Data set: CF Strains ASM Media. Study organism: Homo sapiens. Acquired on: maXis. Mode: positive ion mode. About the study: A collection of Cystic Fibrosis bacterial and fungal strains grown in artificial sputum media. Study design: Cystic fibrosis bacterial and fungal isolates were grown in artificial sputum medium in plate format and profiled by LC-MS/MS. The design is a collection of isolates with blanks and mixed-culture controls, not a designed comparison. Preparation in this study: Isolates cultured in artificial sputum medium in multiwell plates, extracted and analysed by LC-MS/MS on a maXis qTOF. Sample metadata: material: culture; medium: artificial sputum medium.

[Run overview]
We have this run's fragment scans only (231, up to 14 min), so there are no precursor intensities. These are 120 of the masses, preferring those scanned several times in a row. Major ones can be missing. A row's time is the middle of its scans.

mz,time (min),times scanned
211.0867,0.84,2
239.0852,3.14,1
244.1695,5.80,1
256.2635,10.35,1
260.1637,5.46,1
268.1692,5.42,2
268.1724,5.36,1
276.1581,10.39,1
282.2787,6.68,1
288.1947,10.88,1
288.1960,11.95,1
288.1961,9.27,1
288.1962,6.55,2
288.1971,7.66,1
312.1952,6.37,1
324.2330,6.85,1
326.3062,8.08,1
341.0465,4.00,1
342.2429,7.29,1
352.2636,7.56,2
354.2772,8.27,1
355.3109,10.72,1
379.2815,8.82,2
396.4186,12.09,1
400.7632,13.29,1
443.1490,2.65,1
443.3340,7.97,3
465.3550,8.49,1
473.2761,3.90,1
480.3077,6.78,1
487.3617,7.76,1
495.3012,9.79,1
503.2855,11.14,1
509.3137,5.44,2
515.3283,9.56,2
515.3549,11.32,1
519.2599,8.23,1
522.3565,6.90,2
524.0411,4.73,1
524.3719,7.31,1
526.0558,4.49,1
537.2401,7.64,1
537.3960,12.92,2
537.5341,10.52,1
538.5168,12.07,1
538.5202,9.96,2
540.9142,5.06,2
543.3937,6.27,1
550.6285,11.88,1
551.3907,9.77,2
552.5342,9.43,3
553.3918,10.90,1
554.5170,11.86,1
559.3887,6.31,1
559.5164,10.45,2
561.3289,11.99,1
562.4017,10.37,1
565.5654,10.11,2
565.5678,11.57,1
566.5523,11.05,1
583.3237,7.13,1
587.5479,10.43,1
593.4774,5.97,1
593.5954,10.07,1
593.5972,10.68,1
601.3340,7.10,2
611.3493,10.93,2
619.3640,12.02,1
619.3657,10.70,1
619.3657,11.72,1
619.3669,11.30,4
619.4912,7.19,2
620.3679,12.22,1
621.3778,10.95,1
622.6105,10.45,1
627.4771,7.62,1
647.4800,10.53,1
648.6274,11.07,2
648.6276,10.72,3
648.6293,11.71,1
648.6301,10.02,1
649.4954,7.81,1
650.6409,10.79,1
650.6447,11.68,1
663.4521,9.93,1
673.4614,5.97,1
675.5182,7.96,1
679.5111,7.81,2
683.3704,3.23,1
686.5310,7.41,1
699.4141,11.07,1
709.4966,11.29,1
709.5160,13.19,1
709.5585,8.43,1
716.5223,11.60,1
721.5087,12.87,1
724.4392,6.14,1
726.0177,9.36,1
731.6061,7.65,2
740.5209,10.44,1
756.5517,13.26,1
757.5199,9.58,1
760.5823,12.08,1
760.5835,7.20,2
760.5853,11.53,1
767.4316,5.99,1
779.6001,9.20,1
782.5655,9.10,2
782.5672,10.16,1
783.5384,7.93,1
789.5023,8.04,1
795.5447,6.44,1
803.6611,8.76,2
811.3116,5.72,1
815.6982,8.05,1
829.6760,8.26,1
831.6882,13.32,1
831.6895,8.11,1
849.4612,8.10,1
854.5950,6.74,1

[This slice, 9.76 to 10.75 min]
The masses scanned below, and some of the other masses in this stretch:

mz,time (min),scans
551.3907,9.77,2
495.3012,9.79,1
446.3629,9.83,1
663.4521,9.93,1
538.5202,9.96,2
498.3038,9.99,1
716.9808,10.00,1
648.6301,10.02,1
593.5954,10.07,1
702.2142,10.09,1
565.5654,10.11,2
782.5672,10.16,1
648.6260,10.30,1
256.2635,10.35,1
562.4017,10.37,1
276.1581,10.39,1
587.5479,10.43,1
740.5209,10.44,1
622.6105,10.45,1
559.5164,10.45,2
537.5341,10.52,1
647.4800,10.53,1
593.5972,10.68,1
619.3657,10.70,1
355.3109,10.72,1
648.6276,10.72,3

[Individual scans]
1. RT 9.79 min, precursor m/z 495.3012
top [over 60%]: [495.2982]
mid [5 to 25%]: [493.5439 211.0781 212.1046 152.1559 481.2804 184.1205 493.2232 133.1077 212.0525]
Composition C29H45NaO3P+; not identified further. This ion alone may not settle the call.

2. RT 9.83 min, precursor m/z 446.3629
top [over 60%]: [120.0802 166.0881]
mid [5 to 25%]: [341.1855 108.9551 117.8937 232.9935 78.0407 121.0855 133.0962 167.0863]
Fragments: 167.0863 C13H11+, 120.0802 C8H10N+. Ion C28H48NO3+, likely [M+H]+ of C28H47NO3; structure open. Some main peaks are unassigned, so the spectrum may be mixed.

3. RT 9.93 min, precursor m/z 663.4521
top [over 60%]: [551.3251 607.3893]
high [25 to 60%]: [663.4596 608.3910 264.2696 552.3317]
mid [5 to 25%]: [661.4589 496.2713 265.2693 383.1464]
Peaks explained: 607.3893 C38H56O4P+, 551.3251 C34H48O4P+. Ion C42H64O4P+, likely [M+H]+ of C42H63O4P; structure open.

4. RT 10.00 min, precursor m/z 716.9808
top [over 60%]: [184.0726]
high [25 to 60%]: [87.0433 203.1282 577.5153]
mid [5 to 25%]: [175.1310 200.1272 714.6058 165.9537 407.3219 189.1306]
Small ions: 87.0433 C4H7O2+.

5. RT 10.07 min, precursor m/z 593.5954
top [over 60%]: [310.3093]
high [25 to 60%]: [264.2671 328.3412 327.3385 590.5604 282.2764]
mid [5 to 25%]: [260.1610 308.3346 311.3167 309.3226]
Peaks explained: 310.3093 C20H40NO+, 264.2671 C18H34N+. Best ion formula, uncertain: C38H77N2O2+. Some main peaks are unassigned, so the spectrum may be mixed.

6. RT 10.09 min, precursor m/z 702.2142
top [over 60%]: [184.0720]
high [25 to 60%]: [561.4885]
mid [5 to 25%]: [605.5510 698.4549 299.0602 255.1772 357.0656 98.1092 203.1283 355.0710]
Likely siloxane background ion. This scan alone may not settle the call.

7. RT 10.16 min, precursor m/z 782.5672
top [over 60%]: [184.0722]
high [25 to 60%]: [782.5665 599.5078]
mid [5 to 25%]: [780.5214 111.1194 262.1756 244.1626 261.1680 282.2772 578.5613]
Fragments: 282.2772 C18H36NO+, 261.1680 C13H25O5+, 184.0722 C5H15NO4P+. Best ion formula, uncertain: C44H81NO8P+. Likely class: Glycerophospholipids.

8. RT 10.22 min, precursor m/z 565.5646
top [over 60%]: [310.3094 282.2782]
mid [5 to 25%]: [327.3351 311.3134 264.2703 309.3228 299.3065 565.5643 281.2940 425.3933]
[M+H]+ of C36H72N2O2; probably N-[2-(hexadecanoylamino)ethyl]octadecanamide, CCCCCCCCCCCCCCCCCC(=O)NCCNC(=O)CCCCCCCCCCCCCCC or a near isomer. Likely class: Fatty Acyls.

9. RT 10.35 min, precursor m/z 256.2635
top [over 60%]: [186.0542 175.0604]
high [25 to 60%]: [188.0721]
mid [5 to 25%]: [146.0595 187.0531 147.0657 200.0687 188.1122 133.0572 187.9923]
Best ion formula, uncertain: C16H34NO+. Some main peaks are unassigned, so the spectrum may be mixed.

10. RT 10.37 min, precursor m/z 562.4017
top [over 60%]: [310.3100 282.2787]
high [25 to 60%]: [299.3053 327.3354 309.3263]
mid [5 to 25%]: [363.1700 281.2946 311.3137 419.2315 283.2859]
Fragment formulas: 363.1700 C20H28O4P+, 310.3100 C20H40NO+, 282.2787 C18H36NO+. Best ion formula, uncertain: C33H57NO4P+.
Ranked candidates for C33H53O4P [M+NH4]+:
- bis(2,4-ditert-butylphenyl) pentyl phosphate, CCCCCOP(=O)(Oc1ccc(C(C)(C)C)cc1C(C)(C)C)Oc1ccc(C(C)(C)C)cc1C(C)(C)C (0.12)
- not listed (0.88)

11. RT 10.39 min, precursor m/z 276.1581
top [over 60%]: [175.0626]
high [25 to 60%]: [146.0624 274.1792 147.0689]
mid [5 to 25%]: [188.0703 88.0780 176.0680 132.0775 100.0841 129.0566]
Best ion formula, uncertain: C16H22NO3+.

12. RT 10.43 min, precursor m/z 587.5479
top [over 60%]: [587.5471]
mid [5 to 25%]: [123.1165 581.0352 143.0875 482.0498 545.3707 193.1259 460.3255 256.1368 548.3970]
Composition C36H72N2NaO2+; not identified further. This ion alone may not settle the call.

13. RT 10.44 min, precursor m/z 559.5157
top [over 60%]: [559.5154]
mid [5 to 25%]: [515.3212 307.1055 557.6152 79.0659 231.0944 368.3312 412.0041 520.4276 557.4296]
Best ion formula, uncertain: C34H68N2NaO2+. This ion alone may not settle the call.

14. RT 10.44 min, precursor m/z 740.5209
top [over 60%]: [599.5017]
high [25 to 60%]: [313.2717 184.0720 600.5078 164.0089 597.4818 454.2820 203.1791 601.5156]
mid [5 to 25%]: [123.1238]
Assigned product ions: 599.5017 C39H67O4+, 313.2717 C19H37O3+, 203.1791 C15H23+, 184.0720 C5H15NO4P+. Best ion formula, uncertain: C41H75NO8P+. Likely class: Glycerophospholipids.

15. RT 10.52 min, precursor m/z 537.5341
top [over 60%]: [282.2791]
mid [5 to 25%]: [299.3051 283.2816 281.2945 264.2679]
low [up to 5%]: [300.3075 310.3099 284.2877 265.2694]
Assigned ions: 299.3051 C18H39N2O+, 282.2791 C18H36NO+, 281.2945 C18H37N2+. [M+H]+ of C34H68N2O2; a weak lead is N-[2-(hexadecanoylamino)ethyl]hexadecanamide, CCCCCCCCCCCCCCCC(=O)NCCNC(=O)CCCCCCCCCCCCCCC or something close to it. Likely class: Fatty Acyls.

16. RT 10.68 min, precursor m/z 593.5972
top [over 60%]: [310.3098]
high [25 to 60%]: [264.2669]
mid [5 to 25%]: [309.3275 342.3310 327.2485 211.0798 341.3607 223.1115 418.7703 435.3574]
Peaks explained: 310.3098 C20H40NO+, 309.3275 C20H41N2+, 264.2669 C18H34N+. Best ion formula, uncertain: C38H77N2O2+.

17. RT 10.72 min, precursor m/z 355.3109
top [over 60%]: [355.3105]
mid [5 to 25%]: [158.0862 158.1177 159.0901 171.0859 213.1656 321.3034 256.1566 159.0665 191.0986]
Best ion formula, uncertain: C24H39N2+. This scan alone may not settle the call.

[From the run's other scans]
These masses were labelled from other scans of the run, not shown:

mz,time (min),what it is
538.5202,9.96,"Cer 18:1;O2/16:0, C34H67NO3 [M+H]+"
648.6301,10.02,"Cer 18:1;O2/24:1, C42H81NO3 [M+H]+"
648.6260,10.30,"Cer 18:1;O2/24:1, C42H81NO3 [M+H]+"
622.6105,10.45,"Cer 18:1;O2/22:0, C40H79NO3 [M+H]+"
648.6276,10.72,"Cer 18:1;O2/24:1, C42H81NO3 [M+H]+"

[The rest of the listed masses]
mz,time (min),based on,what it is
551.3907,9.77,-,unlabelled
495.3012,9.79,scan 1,probably C29H45NaO3P+
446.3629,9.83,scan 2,probably C28H47NO3 [M+H]+ (the spectrum may be mixed)
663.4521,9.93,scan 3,probably C42H63O4P [M+H]+
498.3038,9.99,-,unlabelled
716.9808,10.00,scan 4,unlabelled
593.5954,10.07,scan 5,tentatively C38H77N2O2+ (the spectrum may be mixed)
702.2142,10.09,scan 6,probably a siloxane background ion
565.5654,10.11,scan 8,"likely N-[2-(hexadecanoylamino)ethyl]octadecanamide or an isomer, C36H72N2O2 [M+H]+, usually a lab contaminant"
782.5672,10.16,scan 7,tentatively C44H81NO8P+
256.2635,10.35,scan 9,tentatively C16H34NO+ (the spectrum may be mixed)
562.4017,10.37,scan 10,tentatively C33H57NO4P+
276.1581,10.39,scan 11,tentatively C16H22NO3+
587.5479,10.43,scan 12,probably C36H72N2NaO2+
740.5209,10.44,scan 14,tentatively C41H75NO8P+
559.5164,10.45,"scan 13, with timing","probably [M+Na]+ of the molecule that gives 537.5341 (tentatively N-[2-(hexadecanoylamino)ethyl]hexadecanamide or an isomer), usually a lab contaminant"
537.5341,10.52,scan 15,"tentatively N-[2-(hexadecanoylamino)ethyl]hexadecanamide or an isomer, C34H68N2O2 [M+H]+, usually a lab contaminant"
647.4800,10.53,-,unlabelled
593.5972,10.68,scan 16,tentatively C38H77N2O2+
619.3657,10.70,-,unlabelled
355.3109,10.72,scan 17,tentatively C24H39N2+

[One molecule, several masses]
- At 10.52 min, 2 masses probably come from one molecule, tentatively N-[2-(hexadecanoylamino)ethyl]hexadecanamide or an isomer (C34H68N2O2), usually a lab contaminant: 537.5341 [M+H]+ and 559.5164 [M+Na]+.